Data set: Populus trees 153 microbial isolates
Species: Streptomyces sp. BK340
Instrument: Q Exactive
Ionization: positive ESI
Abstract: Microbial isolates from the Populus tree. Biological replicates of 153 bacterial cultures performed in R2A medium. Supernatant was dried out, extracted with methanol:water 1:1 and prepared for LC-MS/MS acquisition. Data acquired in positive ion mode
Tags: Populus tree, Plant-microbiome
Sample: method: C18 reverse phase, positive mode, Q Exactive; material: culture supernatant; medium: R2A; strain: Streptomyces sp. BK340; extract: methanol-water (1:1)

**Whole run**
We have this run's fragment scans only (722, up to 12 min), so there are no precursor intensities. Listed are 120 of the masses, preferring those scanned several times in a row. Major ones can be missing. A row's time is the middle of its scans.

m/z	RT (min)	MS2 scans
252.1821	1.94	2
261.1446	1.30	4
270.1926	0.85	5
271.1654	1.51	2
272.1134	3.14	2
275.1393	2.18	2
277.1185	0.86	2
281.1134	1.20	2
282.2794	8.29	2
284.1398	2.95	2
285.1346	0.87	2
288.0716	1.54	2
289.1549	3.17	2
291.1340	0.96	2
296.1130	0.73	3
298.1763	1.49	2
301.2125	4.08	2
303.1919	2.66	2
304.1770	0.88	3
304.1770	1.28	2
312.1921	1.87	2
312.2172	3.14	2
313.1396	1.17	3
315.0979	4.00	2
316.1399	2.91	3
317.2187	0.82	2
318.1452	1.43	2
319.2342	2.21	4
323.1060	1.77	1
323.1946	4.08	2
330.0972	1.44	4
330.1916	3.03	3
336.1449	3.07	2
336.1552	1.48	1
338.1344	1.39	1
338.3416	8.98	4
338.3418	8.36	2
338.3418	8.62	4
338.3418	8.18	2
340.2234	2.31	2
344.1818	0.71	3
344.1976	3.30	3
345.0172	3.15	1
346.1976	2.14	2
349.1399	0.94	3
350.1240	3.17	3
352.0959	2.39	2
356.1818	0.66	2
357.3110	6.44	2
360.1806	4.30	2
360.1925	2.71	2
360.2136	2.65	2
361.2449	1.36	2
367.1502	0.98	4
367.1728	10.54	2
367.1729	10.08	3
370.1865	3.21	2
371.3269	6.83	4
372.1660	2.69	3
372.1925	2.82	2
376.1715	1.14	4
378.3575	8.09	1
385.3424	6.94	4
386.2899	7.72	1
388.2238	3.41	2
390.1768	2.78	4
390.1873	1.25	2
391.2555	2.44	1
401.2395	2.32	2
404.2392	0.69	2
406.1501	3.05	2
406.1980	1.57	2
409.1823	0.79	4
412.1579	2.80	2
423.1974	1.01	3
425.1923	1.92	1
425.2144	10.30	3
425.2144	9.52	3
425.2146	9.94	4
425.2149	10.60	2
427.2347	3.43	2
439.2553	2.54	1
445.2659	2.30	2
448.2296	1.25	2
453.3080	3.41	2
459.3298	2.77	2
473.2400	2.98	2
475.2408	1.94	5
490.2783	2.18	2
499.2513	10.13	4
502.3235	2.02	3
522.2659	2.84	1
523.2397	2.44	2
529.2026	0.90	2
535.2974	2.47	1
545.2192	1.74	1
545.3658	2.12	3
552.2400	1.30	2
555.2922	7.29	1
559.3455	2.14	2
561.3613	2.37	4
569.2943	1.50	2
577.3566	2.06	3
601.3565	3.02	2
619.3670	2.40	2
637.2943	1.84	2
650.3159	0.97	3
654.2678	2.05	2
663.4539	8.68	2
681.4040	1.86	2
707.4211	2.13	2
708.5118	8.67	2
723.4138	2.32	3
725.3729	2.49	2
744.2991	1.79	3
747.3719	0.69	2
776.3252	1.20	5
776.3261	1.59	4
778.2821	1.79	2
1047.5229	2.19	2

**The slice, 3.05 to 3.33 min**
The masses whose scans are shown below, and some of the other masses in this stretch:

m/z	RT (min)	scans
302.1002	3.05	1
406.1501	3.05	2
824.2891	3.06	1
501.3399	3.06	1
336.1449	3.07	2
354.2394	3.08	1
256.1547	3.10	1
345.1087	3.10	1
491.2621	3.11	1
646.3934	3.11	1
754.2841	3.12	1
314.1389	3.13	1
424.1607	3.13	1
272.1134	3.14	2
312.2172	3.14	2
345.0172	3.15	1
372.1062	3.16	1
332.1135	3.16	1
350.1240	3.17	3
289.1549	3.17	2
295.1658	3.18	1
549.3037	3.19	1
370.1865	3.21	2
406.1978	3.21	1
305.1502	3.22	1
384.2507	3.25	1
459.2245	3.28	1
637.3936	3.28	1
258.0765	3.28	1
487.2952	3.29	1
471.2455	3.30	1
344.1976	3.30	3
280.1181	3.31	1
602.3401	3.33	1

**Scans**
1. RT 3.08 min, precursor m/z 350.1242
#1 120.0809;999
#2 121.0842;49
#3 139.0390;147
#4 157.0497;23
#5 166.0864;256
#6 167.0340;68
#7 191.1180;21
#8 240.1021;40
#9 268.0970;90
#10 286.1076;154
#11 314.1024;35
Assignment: C17H20NO7+; most likely C17H19NO7 as [M+H]+. No structure assigned. Class: Carboxylic acids and derivatives.
Fragment ions:
286.1076 = C16H16NO4+ (CH2O2 + H2O lost)
268.0970 = C16H14NO3+
240.1021 = C15H14NO2+
167.0340 = C8H7O4+
166.0864 = C9H12NO2+
139.0390 = C7H7O3+
120.0809 = C8H10N+

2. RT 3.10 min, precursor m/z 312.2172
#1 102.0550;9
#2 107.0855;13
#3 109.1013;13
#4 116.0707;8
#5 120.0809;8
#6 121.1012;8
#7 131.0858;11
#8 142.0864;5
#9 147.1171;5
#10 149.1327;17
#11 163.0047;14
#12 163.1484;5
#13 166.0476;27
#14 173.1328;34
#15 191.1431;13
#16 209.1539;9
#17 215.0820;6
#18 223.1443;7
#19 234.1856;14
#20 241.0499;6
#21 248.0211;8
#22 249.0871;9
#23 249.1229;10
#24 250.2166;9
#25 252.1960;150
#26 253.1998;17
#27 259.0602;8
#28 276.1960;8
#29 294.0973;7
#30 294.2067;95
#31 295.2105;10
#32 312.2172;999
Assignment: Ion formula C17H30NO4+; adduct and structure open.
Fragment ions:
312.2172 = C17H30NO4+ precursor
294.2067 = C17H28NO3+ (H2O lost)
276.1960 = C17H26NO2+ (2 H2O lost)
252.1960 = C15H26NO2+ (C2H4O2 lost)
250.2166 = C16H28NO+ (CH2O3 lost)
234.1856 = C15H24NO+ (C2H6O3 lost)
209.1539 = C13H21O2+
191.1431 = C13H19O+
149.1327 = C11H17+
131.0858 = C10H11+
121.1012 = C9H13+
120.0809 = C8H10N+
116.0707 = C5H10NO2+
109.1013 = C8H13+
107.0855 = C8H11+
102.0550 = C4H8NO2+
Candidates for C17H29NO4 [M+H]+, with the chance of each:
COCCC(=O)NCC1C=C(C)C(CC(=O)O)CC1C(C)C: 0.10
other: 0.90

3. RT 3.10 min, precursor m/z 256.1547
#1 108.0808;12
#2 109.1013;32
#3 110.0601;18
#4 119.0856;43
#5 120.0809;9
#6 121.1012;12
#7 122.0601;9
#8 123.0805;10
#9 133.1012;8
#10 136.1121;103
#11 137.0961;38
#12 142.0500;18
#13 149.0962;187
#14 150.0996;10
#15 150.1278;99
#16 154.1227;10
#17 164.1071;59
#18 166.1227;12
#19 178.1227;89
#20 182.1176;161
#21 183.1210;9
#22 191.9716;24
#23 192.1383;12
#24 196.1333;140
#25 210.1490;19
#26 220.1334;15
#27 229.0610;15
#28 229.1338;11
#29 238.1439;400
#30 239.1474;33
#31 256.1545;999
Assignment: C13H22NO4+; most likely C13H21NO4 as [M+H]+. No structure assigned.
Fragment ions:
256.1545 = C13H22NO4+ precursor
238.1439 = C13H20NO3+ (H2O lost)
210.1490 = C12H20NO2+ (CH2O2 lost)
196.1333 = C11H18NO2+ (C2H4O2 lost)
182.1176 = C10H16NO2+ (C3H6O2 lost)
178.1227 = C11H16NO+ (C2H6O3 lost)
164.1071 = C10H14NO+ (C3H8O3 lost)
150.1278 = C10H16N+
149.0962 = C10H13O+
142.0500 = C6H8NO3+
137.0961 = C9H13O+
136.1121 = C9H14N+
119.0856 = C9H11+
110.0601 = C6H8NO+
109.1013 = C8H13+

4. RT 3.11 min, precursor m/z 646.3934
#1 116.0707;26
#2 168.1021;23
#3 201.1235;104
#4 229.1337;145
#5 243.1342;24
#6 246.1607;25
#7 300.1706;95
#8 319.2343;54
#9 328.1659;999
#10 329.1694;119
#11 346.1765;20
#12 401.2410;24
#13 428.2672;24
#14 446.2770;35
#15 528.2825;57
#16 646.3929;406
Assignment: No annotation.

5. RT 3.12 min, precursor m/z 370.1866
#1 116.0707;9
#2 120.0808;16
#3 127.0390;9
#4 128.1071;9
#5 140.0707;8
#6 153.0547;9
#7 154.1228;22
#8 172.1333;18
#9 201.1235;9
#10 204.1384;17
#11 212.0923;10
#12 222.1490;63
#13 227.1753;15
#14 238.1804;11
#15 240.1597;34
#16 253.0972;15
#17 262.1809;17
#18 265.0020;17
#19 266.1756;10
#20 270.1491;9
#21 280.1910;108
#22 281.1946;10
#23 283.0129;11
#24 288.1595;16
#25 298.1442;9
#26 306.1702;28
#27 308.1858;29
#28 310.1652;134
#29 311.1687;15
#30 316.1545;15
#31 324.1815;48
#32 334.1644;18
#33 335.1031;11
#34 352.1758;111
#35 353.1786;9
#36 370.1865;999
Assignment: C18H28NO7+; most likely C18H27NO7 as [M+H]+. No structure assigned.
Fragment ions:
370.1865 = C18H28NO7+ precursor
352.1758 = C18H26NO6+ (H2O lost)
334.1644 = C18H24NO5+ (2 H2O lost)
324.1815 = C17H26NO5+ (CH2O2 lost)
316.1545 = C18H22NO4+ (3 H2O lost)
310.1652 = C16H24NO5+ (C2H4O2 lost)
308.1858 = C17H26NO4+ (CH2O3 lost)
306.1702 = C17H24NO4+ (CH2O2 + H2O lost)
298.1442 = C18H20NO3+
288.1595 = C17H22NO3+
280.1910 = C16H26NO3+ (C2H2O4 lost)
270.1491 = C17H20NO2+
266.1756 = C15H24NO3+
262.1809 = C16H24NO2+
240.1597 = C13H22NO3+
238.1804 = C14H24NO2+
222.1490 = C13H20NO2+
212.0923 = C10H14NO4+
204.1384 = C13H18NO+
172.1333 = C9H18NO2+
154.1228 = C9H16NO+
153.0547 = C8H9O3+
140.0707 = C7H10NO2+
128.1071 = C7H14NO+
127.0390 = C6H7O3+
120.0808 = C8H10N+
116.0707 = C5H10NO2+

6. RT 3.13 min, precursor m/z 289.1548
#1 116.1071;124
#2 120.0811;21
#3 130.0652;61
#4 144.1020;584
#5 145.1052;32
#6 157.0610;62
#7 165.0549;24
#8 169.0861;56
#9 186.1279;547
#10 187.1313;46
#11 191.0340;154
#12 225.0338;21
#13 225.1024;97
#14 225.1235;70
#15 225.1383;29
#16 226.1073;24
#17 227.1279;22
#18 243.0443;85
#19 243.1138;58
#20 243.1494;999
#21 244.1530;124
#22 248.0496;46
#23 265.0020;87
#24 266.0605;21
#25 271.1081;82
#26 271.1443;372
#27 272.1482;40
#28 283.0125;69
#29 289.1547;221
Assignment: C16H21N2O3+; most likely C16H20N2O3 as [M+H]+. No structure assigned. Class: Carboxylic acids and derivatives.
Fragment ions:
289.1547 = C16H21N2O3+ precursor
271.1443 = C16H19N2O2+ (H2O lost)
243.1494 = C15H19N2O+ (CH2O2 lost)
243.1138 = C14H15N2O2+ (C2H6O lost)
225.1235 = C11H17N2O3+ (C5H4 lost)
225.1024 = C14H13N2O+
186.1279 = C13H16N+
169.0861 = C9H13O3+
157.0610 = C6H9N2O3+
144.1020 = C7H14NO2+
130.0652 = C9H8N+
116.1071 = C6H14NO+

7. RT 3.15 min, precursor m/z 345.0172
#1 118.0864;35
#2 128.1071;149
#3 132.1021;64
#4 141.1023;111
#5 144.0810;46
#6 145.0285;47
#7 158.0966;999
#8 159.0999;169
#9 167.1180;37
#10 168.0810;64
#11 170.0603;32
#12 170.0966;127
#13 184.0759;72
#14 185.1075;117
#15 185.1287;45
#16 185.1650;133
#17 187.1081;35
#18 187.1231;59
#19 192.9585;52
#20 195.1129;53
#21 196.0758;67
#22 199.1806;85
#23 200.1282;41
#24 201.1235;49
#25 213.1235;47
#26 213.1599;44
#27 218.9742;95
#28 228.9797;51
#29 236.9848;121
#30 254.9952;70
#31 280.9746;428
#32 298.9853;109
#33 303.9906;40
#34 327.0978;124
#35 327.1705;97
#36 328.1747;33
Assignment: By mass alone: 141.1023 C7H13N2O+, 132.1021 C6H14NO2+, 128.1071 C7H14NO+.

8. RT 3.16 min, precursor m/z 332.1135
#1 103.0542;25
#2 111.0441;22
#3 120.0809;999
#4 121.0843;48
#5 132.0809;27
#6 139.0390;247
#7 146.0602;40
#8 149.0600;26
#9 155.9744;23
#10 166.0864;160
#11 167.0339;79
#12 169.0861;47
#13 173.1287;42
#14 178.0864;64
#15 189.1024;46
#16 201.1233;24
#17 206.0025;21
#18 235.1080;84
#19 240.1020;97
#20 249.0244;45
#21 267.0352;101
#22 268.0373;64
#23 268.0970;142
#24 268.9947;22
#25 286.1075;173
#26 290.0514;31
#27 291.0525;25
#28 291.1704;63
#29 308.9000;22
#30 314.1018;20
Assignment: Elutes with scan 1, and the two masses fit one molecule, C17H19NO7, as [M+H]+ there and [M+H-H2O]+ here. The ion is then C17H18NO6+.
Fragment ions:
286.1075 = C16H16NO4+ (CH2O2 lost)
268.0970 = C16H14NO3+ (CH2O2 + H2O lost)
240.1020 = C15H14NO2+ (C2H4O4 lost)
178.0864 = C10H12NO2+
169.0861 = C9H13O3+
167.0339 = C8H7O4+
166.0864 = C9H12NO2+
139.0390 = C7H7O3+
120.0809 = C8H10N+

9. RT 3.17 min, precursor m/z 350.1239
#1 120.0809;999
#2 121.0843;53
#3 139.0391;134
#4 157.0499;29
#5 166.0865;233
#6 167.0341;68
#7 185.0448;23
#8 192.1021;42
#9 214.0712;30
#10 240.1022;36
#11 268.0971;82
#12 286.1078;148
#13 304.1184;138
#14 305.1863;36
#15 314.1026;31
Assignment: C17H20NO7+; most likely C17H19NO7 as [M+H]+. No structure assigned. Class: Carboxylic acids and derivatives.
Fragment ions:
304.1184 = C16H18NO5+ (CH2O2 lost)
286.1078 = C16H16NO4+ (CH2O2 + H2O lost)
268.0971 = C16H14NO3+
192.1021 = C11H14NO2+
167.0341 = C8H7O4+
166.0865 = C9H12NO2+
139.0391 = C7H7O3+
120.0809 = C8H10N+

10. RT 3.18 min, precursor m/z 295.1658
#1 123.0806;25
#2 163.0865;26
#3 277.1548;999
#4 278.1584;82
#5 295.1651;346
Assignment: Ion formula probably C15H23N2O4+.
Fragment ions:
295.1651 = C15H23N2O4+ precursor
277.1548 = C15H21N2O3+ (H2O lost)
Candidates for C15H22N2O4 [M+H]+, with the chance of each:
O=C1C=CC(O)C2C3CCC[N+]4([O-])CCCC(O)(CN12)C34: 0.17
other: 0.83

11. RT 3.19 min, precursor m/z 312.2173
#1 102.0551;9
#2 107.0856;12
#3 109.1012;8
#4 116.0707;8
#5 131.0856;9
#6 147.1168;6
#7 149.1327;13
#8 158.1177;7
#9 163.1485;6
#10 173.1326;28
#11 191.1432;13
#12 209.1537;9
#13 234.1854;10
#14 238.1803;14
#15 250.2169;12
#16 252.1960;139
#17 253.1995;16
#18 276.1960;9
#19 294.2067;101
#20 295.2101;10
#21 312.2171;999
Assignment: Ion formula C17H30NO4+; adduct and structure open.
Fragment ions:
312.2171 = C17H30NO4+ precursor
294.2067 = C17H28NO3+ (H2O lost)
276.1960 = C17H26NO2+ (2 H2O lost)
252.1960 = C15H26NO2+ (C2H4O2 lost)
250.2169 = C16H28NO+ (CH2O3 lost)
238.1803 = C14H24NO2+ (C3H6O2 lost)
234.1854 = C15H24NO+ (C2H6O3 lost)
209.1537 = C13H21O2+
191.1432 = C13H19O+
163.1485 = C12H19+
158.1177 = C8H16NO2+
149.1327 = C11H17+
147.1168 = C11H15+
131.0856 = C10H11+
116.0707 = C5H10NO2+
109.1012 = C8H13+
107.0856 = C8H11+
102.0551 = C4H8NO2+
Candidates for C17H29NO4 [M+H]+, with the chance of each:
COCCC(=O)NCC1C=C(C)C(CC(=O)O)CC1C(C)C: 0.11
other: 0.89

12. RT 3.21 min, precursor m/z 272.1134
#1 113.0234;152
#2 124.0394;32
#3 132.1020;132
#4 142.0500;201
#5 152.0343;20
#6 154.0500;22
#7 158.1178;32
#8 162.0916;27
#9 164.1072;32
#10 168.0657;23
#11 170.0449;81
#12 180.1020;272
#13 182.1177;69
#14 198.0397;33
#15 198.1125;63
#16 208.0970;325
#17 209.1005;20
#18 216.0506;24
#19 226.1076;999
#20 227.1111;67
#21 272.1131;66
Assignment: Ion formula C12H18NO6+; adduct and structure open. Class: Carboxylic acids and derivatives.
Fragment ions:
272.1131 = C12H18NO6+ precursor
226.1076 = C11H16NO4+ (CH2O2 lost)
208.0970 = C11H14NO3+ (CH2O2 + H2O lost)
198.1125 = C10H16NO3+ (C2H2O3 lost)
182.1177 = C10H16NO2+ (C2H2O4 lost)
180.1020 = C10H14NO2+ (C2H4O4 lost)
170.0449 = C7H8NO4+
142.0500 = C6H8NO3+
132.1020 = C6H14NO2+
113.0234 = C5H5O3+

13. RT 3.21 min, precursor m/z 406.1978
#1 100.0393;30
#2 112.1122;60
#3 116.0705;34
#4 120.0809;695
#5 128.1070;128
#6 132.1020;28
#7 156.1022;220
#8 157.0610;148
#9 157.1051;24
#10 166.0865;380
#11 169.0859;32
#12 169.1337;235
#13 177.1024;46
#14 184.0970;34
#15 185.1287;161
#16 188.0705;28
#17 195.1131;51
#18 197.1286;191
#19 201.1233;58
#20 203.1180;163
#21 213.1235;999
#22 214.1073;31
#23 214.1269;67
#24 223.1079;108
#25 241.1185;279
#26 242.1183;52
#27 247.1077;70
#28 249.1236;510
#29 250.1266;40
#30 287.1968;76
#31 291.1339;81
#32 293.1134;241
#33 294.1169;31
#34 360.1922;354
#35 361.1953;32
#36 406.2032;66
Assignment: C20H28N3O6+; most likely C20H27N3O6 as [M+H]+. No structure assigned.
Fragment ions:
360.1922 = C19H26N3O4+ (CH2O2 lost)
293.1134 = C14H17N2O5+
291.1339 = C15H19N2O4+
249.1236 = C13H17N2O3+
247.1077 = C13H15N2O3+
242.1183 = C15H16NO2+
241.1185 = C11H17N2O4+
223.1079 = C11H15N2O3+
213.1235 = C10H17N2O3+
203.1180 = C12H15N2O+
197.1286 = C10H17N2O2+
195.1131 = C10H15N2O2+
185.1287 = C9H17N2O2+
177.1024 = C10H13N2O+
169.1337 = C9H17N2O+
166.0865 = C9H12NO2+
157.0610 = C6H9N2O3+
156.1022 = C8H14NO2+
128.1070 = C7H14NO+
120.0809 = C8H10N+
112.1122 = C7H14N+

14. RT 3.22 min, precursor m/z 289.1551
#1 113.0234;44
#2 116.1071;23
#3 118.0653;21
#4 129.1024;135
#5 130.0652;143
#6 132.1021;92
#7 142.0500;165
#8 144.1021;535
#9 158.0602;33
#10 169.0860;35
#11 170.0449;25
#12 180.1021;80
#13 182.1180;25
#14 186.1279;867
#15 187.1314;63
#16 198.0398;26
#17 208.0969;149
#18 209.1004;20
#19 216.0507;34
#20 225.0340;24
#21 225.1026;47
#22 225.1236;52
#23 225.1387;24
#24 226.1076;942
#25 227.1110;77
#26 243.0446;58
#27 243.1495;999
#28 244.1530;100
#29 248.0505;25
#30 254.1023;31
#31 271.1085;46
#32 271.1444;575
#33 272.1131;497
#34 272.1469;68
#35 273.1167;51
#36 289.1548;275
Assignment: C16H21N2O3+; most likely C16H20N2O3 as [M+H]+. No structure assigned. Class: Carboxylic acids and derivatives.
Fragment ions:
289.1548 = C16H21N2O3+ precursor
271.1444 = C16H19N2O2+ (H2O lost)
243.1495 = C15H19N2O+ (CH2O2 lost)
225.1236 = C11H17N2O3+ (C5H4 lost)
225.1026 = C14H13N2O+
208.0969 = C11H14NO3+ (C5H7N lost)
186.1279 = C13H16N+
180.1021 = C10H14NO2+
144.1021 = C7H14NO2+
142.0500 = C6H8NO3+
132.1021 = C6H14NO2+
130.0652 = C9H8N+
129.1024 = C6H13N2O+
113.0234 = C5H5O3+

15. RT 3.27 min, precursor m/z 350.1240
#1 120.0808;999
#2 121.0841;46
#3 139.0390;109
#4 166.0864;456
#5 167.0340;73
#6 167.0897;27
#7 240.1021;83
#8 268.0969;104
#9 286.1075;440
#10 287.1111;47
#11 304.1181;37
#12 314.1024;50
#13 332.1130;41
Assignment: C17H20NO7+; most likely C17H19NO7 as [M+H]+. No structure assigned. Class: Carboxylic acids and derivatives.
Fragment ions:
332.1130 = C17H18NO6+ (H2O lost)
314.1024 = C17H16NO5+ (2 H2O lost)
286.1075 = C16H16NO4+ (CH2O2 + H2O lost)
268.0969 = C16H14NO3+
240.1021 = C15H14NO2+
167.0340 = C8H7O4+
166.0864 = C9H12NO2+
139.0390 = C7H7O3+
120.0808 = C8H10N+

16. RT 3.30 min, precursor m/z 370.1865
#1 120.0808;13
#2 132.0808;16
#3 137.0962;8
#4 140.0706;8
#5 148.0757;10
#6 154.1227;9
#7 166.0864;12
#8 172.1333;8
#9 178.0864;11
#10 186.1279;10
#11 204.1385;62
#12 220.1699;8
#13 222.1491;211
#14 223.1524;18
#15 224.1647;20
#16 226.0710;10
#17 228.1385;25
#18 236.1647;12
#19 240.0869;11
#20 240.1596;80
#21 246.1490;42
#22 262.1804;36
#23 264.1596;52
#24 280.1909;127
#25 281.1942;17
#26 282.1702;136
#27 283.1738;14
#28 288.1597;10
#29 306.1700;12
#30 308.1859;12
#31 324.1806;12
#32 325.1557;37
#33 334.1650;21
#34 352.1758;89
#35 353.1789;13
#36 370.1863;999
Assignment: C18H28NO7+; most likely C18H27NO7 as [M+H]+. No structure assigned.
Fragment ions:
370.1863 = C18H28NO7+ precursor
352.1758 = C18H26NO6+ (H2O lost)
334.1650 = C18H24NO5+ (2 H2O lost)
324.1806 = C17H26NO5+ (CH2O2 lost)
308.1859 = C17H26NO4+ (CH2O3 lost)
306.1700 = C17H24NO4+ (CH2O2 + H2O lost)
288.1597 = C17H22NO3+
282.1702 = C15H24NO4+ (C3H4O3 lost)
280.1909 = C16H26NO3+ (C2H2O4 lost)
264.1596 = C15H22NO3+
262.1804 = C16H24NO2+
246.1490 = C15H20NO2+
240.1596 = C13H22NO3+
240.0869 = C11H14NO5+
236.1647 = C14H22NO2+
228.1385 = C15H18NO+
226.0710 = C10H12NO5+
224.1647 = C13H22NO2+
222.1491 = C13H20NO2+
204.1385 = C13H18NO+
186.1279 = C13H16N+
178.0864 = C10H12NO2+
166.0864 = C9H12NO2+
154.1227 = C9H16NO+
148.0757 = C9H10NO+
132.0808 = C9H10N+
120.0808 = C8H10N+

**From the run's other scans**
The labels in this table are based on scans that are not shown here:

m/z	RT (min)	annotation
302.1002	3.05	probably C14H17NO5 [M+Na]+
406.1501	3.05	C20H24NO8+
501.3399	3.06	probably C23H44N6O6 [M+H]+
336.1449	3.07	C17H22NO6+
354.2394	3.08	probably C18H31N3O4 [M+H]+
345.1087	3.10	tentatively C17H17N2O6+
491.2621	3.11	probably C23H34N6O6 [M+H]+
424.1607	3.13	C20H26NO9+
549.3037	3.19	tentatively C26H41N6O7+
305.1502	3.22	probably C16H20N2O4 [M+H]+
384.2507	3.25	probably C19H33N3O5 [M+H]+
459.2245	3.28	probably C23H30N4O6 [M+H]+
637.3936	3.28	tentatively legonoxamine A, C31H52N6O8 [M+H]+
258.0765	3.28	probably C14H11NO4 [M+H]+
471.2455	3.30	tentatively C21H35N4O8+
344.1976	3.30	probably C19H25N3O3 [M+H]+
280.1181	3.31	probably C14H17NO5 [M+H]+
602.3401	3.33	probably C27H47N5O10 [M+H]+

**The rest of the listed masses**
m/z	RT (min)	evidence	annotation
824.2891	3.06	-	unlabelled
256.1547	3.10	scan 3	probably C13H21NO4 [M+H]+
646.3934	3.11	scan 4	unlabelled
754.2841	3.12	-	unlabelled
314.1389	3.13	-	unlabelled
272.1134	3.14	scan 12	C12H18NO6+
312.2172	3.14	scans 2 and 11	C17H30NO4+
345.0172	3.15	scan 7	unlabelled
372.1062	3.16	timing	probably [M+Na]+ of the molecule that gives 350.1240 (C17H19NO7)
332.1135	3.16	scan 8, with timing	probably [M+H-H2O]+ of the molecule that gives 350.1240 (C17H19NO7)
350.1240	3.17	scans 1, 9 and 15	probably C17H19NO7 [M+H]+
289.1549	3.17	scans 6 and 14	probably C16H20N2O3 [M+H]+
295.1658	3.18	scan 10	tentatively C15H23N2O4+
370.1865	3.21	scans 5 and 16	probably C18H27NO7 [M+H]+
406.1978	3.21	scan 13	probably C20H27N3O6 [M+H]+
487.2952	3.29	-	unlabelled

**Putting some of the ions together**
- At 3.17 min, 3 masses probably come from one molecule, C17H19NO7: 350.1240 [M+H]+, 372.1062 [M+Na]+ and 332.1135 [M+H-H2O]+.